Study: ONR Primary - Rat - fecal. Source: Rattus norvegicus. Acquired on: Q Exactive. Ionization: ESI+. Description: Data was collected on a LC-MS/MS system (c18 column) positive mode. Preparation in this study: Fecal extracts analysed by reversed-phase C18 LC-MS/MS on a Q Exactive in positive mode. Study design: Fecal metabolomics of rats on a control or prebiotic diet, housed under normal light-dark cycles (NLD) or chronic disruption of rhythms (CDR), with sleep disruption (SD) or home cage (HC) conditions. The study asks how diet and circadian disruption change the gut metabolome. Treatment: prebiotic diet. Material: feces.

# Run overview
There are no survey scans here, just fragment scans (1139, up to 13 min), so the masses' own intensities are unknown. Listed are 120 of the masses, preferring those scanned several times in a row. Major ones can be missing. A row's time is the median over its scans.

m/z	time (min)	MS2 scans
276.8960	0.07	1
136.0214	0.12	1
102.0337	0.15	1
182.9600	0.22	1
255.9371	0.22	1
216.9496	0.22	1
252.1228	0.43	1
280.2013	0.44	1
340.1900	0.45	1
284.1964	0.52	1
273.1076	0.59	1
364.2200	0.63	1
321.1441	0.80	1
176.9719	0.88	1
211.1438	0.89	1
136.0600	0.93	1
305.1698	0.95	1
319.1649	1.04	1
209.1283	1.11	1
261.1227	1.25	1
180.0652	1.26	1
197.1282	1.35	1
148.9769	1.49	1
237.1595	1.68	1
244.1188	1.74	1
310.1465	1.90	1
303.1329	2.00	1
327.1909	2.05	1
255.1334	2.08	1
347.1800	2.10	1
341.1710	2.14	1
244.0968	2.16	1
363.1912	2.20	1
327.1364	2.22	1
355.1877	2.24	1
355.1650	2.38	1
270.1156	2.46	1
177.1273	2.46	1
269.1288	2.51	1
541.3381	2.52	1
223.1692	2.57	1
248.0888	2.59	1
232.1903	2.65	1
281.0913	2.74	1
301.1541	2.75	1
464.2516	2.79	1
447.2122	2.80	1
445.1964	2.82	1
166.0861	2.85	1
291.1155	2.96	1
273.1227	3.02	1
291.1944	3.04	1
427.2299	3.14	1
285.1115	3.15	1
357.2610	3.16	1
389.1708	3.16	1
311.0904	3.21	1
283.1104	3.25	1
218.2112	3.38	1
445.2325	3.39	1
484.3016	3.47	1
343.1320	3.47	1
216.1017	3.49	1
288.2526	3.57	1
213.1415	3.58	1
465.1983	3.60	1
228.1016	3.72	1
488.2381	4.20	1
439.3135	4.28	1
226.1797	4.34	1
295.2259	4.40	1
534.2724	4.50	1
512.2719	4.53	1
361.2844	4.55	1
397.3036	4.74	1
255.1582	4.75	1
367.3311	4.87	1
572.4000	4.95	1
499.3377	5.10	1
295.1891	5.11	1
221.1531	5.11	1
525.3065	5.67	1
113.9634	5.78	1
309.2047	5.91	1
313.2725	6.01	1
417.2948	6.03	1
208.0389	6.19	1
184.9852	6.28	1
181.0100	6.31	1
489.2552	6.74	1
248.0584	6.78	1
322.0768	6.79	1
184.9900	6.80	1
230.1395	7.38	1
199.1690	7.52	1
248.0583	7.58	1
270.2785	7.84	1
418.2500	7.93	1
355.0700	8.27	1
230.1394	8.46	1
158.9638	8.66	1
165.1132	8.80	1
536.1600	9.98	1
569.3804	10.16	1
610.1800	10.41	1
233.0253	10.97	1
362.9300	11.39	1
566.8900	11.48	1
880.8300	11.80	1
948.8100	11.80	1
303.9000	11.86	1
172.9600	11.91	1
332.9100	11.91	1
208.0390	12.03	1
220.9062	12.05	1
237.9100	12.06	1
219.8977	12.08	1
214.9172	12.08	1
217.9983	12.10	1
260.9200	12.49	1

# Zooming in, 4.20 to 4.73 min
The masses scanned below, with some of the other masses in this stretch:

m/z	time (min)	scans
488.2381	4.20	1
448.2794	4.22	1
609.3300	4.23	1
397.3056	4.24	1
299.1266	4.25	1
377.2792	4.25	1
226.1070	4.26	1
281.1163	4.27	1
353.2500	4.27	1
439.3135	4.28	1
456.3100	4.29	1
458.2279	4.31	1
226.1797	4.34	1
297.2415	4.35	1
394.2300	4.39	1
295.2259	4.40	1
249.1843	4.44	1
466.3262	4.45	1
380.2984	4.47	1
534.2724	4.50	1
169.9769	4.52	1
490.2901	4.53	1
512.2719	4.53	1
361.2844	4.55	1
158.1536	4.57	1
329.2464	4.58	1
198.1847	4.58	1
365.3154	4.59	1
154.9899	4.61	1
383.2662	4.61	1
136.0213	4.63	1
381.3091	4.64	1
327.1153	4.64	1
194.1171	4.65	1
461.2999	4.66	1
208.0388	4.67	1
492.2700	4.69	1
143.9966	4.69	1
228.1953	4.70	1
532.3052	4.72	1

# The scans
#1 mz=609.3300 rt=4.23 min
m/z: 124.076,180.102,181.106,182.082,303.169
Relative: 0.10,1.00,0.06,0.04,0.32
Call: Likely formula C33H44N4O7 ([M+H]+, ion C33H45N4O7+). Likely class: Tetrapyrroles and derivatives.
Peaks:
  124.076 = C7H10NO+
  180.102 = C10H14NO2+
  182.082 = C9H12NO3+
  303.169 = C17H23N2O3+

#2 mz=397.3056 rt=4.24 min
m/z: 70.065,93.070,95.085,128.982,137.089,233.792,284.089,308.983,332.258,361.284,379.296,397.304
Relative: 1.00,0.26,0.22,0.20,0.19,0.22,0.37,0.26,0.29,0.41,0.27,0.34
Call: Composition C22H41N2O4+; not identified further.
Peaks:
  70.065 = C4H8N+
  93.070 = C7H9+
  95.085 = C7H11+
  332.258 = C21H34NO2+
  361.284 = C22H37N2O2+ loss of 2 H2O
  379.296 = C22H39N2O3+ loss of H2O
  397.304 = precursor

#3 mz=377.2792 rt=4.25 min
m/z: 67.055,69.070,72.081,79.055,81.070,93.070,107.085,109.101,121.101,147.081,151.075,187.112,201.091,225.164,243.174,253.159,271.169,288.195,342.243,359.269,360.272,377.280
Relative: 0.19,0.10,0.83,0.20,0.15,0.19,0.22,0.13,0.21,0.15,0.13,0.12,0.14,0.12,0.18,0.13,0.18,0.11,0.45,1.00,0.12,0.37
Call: Likely formula C22H36N2O3 ([M+H]+, ion C22H37N2O3+).
Peaks:
  67.055 = C5H7+
  69.070 = C5H9+
  72.081 = C4H10N+
  79.055 = C6H7+
  81.070 = C6H9+
  93.070 = C7H9+
  107.085 = C8H11+
  109.101 = C8H13+
  121.101 = C9H13+
  147.081 = C10H11O+
  151.075 = C9H11O2+
  187.112 = C13H15O+
  201.091 = C13H13O2+
  243.174 = C17H23O+
  288.195 = C18H26NO2+ loss of C4H11NO
  342.243 = C22H32NO2+ loss of H2O + NH3
  359.269 = C22H35N2O2+ loss of H2O
  377.280 = precursor

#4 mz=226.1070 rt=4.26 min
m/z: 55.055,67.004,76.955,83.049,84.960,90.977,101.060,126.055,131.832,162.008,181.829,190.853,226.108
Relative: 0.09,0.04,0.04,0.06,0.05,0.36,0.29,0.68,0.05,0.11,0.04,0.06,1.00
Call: Ion formula probably C11H16NO4+. This spectrum alone may not be enough to confirm it.
Candidates for C11H15NO4 [M+H]+, with the chance of each:
  12% 5-(3-hydroxy-2-methyl-4-oxo-1-pyridinyl)pentanoic acid, Cc1c(O)c(=O)ccn1CCCCC(=O)O
  4% Cc1cc(O)cc(=O)n1CCCCC(=O)O (in silico)
  84% something else
Peaks:
  55.055 = C4H7+
  83.049 = C5H7O+
  101.060 = C5H9O2+
  126.055 = C6H8NO2+
  226.108 = precursor

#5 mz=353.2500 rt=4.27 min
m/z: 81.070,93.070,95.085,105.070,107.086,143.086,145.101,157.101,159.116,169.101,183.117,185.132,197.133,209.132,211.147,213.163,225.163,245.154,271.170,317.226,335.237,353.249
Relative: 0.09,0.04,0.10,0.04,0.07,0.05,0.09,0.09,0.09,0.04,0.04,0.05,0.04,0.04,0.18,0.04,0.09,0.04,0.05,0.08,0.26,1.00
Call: Low-mass fragments fit 145.101 C11H13+, 143.086 C11H11+, 107.086 C8H11+, 105.070 C8H9+, 95.085 C7H11+, 93.070 C7H9+, 81.070 C6H9+. Formula: undetermined. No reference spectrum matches.

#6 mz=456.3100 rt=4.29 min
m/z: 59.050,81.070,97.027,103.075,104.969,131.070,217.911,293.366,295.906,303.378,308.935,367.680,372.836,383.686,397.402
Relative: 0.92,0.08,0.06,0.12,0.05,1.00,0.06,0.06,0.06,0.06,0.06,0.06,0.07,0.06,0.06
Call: Formula candidates: C28H42NO4+ 0.59. Top candidate: [M+H]+ of C28H41NO4. Under C28H42NO4+: fragments: 131.070 C6H11O3+, 103.075 C5H11O2+, 81.070 C6H9+, 59.050 C3H7O+. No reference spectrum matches.

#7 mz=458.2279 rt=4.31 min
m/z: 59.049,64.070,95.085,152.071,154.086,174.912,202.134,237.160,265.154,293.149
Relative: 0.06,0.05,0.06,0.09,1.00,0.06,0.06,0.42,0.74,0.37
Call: Formula candidates: C24H32N3O6+ 0.60. Top candidate: [M+H]+ of C24H31N3O6. Under C24H32N3O6+: peaks explained: 293.149 C15H21N2O4+, 265.154 C14H21N2O3+, 237.160 C13H21N2O2+, 202.134 C12H16N3+, 154.086 C8H12NO2+, 152.071 C8H10NO2+, 95.085 C7H11+, 59.049 C3H7O+. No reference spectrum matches.

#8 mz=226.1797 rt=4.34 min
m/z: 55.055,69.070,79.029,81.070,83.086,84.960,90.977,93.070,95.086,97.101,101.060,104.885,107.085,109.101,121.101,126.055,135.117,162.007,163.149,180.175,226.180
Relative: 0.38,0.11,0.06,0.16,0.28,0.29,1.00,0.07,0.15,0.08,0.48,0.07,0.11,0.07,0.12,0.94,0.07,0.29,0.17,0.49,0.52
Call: Ion formula probably C13H24NO2+. This scan alone may not settle the call.
Peaks:
  55.055 = C4H7+
  69.070 = C5H9+
  81.070 = C6H9+
  83.086 = C6H11+
  93.070 = C7H9+
  95.086 = C7H11+
  97.101 = C7H13+
  101.060 = C5H9O2+
  107.085 = C8H11+
  109.101 = C8H13+
  121.101 = C9H13+
  126.055 = C6H8NO2+
  135.117 = C10H15+ loss of C3H9NO2
  163.149 = C12H19+ loss of CH5NO2
  180.175 = C12H22N+ loss of CH2O2
  226.180 = precursor

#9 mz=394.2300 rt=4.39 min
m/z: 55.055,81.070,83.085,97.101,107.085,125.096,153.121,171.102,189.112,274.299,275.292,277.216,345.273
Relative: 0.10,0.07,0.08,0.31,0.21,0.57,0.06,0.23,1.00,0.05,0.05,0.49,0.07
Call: Low-mass fragments fit 171.102 C9H15O3+, 107.085 C8H11+, 97.101 C7H13+, 83.085 C6H11+, 81.070 C6H9+, 55.055 C4H7+. Formula: undetermined. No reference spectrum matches.

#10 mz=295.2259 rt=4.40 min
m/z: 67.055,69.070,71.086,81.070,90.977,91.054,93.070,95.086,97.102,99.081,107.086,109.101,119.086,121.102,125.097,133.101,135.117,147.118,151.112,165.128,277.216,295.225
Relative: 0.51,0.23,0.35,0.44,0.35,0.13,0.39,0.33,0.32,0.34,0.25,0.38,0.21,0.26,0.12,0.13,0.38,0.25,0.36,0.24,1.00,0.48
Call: Likely formula C18H30O3 ([M+H]+, ion C18H31O3+). Likely class: Fatty Acyls.
Peaks:
  67.055 = C5H7+
  69.070 = C5H9+
  71.086 = C5H11+
  81.070 = C6H9+
  91.054 = C7H7+
  93.070 = C7H9+
  95.086 = C7H11+
  97.102 = C7H13+
  99.081 = C6H11O+
  107.086 = C8H11+
  109.101 = C8H13+
  119.086 = C9H11+
  121.102 = C9H13+
  125.097 = C8H13O+
  133.101 = C10H13+
  135.117 = C10H15+
  147.118 = C11H15+
  151.112 = C10H15O+
  165.128 = C11H17O+
  277.216 = C18H29O2+ loss of H2O
  295.225 = precursor

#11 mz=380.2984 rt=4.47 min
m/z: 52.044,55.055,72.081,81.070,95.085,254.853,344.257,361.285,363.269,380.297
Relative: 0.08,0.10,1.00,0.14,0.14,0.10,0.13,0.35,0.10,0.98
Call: Ion formula probably C22H39N2O3+. What was isolated is the M+1 isotope of that ion.

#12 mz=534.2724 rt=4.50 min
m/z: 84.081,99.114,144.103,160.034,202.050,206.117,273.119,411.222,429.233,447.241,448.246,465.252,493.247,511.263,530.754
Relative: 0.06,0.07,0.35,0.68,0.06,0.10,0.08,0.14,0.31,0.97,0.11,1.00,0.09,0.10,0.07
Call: Low-mass fragments fit 144.103 C7H14NO2+, 84.081 C5H10N+. Formula candidates: C25H44NO9S+ 0.24. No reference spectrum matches.

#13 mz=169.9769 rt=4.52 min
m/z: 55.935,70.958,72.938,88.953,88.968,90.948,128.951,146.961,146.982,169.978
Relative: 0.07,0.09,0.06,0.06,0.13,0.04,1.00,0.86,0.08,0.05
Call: Likely inorganic or metal-containing ion.

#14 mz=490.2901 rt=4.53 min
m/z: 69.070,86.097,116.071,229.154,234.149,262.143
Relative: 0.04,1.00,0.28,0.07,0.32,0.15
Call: Ion formula probably C26H40N3O6+.
Peaks:
  69.070 = C5H9+
  86.097 = C5H12N+
  116.071 = C5H10NO2+
  229.154 = C11H21N2O3+
  234.149 = C14H20NO2+
  262.143 = C15H20NO3+

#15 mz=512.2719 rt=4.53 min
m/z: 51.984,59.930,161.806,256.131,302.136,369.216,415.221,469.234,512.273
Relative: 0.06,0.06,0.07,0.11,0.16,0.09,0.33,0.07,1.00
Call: Likely formula C26H39N3O6 ([M+Na]+, ion C26H39N3NaO6+). Likely class: Carboxylic acids and derivatives. This scan alone may not settle the call.
Peaks:
  256.131 = C14H19NNaO2+
  512.273 = precursor

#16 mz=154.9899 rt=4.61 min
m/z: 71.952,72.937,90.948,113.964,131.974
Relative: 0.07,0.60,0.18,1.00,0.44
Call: Likely inorganic or metal-containing ion.

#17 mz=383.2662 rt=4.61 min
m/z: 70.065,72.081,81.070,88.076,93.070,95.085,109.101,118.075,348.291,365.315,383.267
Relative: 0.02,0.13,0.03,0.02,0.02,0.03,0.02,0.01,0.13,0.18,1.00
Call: Composition C22H36N2NaO2+; not identified further. This ion alone may not settle the call.

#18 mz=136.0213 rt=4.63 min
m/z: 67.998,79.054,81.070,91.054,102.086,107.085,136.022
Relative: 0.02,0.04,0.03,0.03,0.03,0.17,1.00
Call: Formula: undetermined. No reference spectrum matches.

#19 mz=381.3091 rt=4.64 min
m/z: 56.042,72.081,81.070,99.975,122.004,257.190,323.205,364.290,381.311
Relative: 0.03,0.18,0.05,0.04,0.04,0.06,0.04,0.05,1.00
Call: Composition C22H41N2O3+; not identified further. This scan alone may not settle the call.

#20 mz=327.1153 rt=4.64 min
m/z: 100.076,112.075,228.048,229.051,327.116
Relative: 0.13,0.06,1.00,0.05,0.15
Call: Formula candidates: C18H19N2O2S+ 0.55; C12H20N2NaO7+ 0.15. Top candidate: [M+H]+ of C18H18N2O2S. Under C18H19N2O2S+: peaks explained: 228.048 C13H10NOS+, 112.075 C6H10NO+, 100.076 C5H10NO+. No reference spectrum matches.

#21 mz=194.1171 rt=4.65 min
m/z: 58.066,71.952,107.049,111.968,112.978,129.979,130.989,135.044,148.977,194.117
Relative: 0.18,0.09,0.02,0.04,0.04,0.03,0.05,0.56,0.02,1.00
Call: Likely formula C11H16NO2 ([M]+, ion C11H16NO2+).
Candidates for C11H16NO2 [M]+, with the chance of each:
  48% (4-carboxyphenyl)methyl-trimethylazanium, C[N+](C)(C)Cc1ccc(C(=O)O)cc1
  3% (3-carboxyphenyl)methyl-trimethylazanium, C[N+](C)(C)Cc1cccc(C(=O)O)c1
  49% something else
Peaks:
  58.066 = C3H8N+
  107.049 = C7H7O+ loss of C4H9NO
  135.044 = C8H7O2+ loss of C3H9N
  194.117 = precursor

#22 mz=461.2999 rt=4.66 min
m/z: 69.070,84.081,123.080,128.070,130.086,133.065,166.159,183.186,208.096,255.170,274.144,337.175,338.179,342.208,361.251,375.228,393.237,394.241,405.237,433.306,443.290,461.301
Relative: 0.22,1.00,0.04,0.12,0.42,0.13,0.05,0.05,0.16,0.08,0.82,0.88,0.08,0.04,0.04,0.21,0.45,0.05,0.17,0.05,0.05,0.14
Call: Likely formula C26H40N2O5 ([M+H]+, ion C26H41N2O5+).
Peaks:
  69.070 = C5H9+
  84.081 = C5H10N+
  123.080 = C8H11O+
  128.070 = C6H10NO2+
  130.086 = C6H12NO2+
  133.065 = C9H9O+
  166.159 = C11H20N+
  183.186 = C11H23N2+
  208.096 = C11H14NO3+
  255.170 = C13H23N2O3+
  274.144 = C16H20NO3+
  337.175 = C17H25N2O5+
  342.208 = C21H28NO3+
  375.228 = C21H31N2O4+ loss of C5H10O
  393.237 = C21H33N2O5+ loss of C5H8
  405.237 = C22H33N2O5+ loss of C4H8
  433.306 = C25H41N2O4+ loss of CO
  443.290 = C26H39N2O4+ loss of H2O
  461.301 = precursor

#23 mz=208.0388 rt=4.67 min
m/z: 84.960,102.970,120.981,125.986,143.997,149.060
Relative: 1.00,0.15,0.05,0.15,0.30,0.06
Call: Probably not a sample metabolite as such: calcium adduct ion, CaC7H10N3O2+.

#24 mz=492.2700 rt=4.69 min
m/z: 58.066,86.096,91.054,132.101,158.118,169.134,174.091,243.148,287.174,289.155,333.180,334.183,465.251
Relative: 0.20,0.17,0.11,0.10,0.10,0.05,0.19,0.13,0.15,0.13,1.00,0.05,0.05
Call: Ion formula probably C25H38N3O7+.
Peaks:
  58.066 = C3H8N+
  86.096 = C5H12N+
  91.054 = C7H7+
  132.101 = C6H14NO2+
  158.118 = C8H16NO2+
  169.134 = C9H17N2O+
  174.091 = C11H12NO+
  243.148 = C15H19N2O+
  287.174 = C17H23N2O2+
  289.155 = C16H21N2O3+
  333.180 = C18H25N2O4+

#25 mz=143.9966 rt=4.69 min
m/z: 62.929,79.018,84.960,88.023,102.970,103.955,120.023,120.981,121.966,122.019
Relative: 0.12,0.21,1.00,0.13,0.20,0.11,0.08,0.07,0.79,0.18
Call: Likely inorganic or metal-containing ion.

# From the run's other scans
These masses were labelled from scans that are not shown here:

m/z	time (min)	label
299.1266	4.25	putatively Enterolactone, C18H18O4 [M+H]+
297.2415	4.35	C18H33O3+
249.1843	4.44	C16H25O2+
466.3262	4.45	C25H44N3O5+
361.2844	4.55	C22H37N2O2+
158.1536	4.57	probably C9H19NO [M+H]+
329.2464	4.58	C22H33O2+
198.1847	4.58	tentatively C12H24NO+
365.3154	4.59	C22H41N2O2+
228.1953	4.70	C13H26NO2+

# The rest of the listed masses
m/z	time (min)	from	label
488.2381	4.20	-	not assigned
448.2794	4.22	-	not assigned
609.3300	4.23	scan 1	probably C33H44N4O7 [M+H]+
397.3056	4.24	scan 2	C22H41N2O4+
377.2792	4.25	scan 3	probably C22H36N2O3 [M+H]+
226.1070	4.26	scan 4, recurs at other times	tentatively C11H16NO4+ (perhaps background, or a peak's tail)
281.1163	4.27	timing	probably [M+H-H2O]+ of the molecule that gives 299.1266 (putatively Enterolactone)
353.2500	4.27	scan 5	not assigned
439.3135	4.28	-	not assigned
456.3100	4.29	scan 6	not assigned
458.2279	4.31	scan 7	not assigned
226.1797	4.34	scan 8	tentatively C13H24NO2+
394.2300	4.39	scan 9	not assigned
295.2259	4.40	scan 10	probably C18H30O3 [M+H]+
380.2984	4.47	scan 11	perhaps an isotope peak of C22H39N2O3+
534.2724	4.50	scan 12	not assigned
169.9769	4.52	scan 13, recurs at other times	probably an inorganic or metal-containing ion (perhaps background, or a peak's tail)
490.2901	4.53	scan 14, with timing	probably [M+H]+ of the molecule that gives 512.2719 (C26H39N3O6)
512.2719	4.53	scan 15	probably C26H39N3O6 [M+Na]+
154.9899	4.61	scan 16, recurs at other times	probably an inorganic or metal-containing ion (perhaps background, or a peak's tail)
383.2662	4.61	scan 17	probably C22H36N2NaO2+
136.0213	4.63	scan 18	not assigned
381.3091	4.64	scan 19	probably C22H41N2O3+
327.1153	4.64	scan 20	not assigned
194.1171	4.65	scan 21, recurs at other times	probably C11H16NO2 [M]+ (perhaps background, or a peak's tail)
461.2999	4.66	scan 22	probably C26H40N2O5 [M+H]+
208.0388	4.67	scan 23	probably a calcium adduct ion
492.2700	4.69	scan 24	tentatively C25H38N3O7+
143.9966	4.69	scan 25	probably an inorganic or metal-containing ion
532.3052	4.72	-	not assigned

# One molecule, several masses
- At 4.25 min, 2 masses probably come from one molecule, putatively Enterolactone (C18H18O4): 299.1266 [M+H]+ and 281.1163 [M+H-H2O]+.
- At 4.53 min, 2 masses probably come from one molecule, C26H39N3O6: 512.2719 [M+Na]+ and 490.2901 [M+H]+.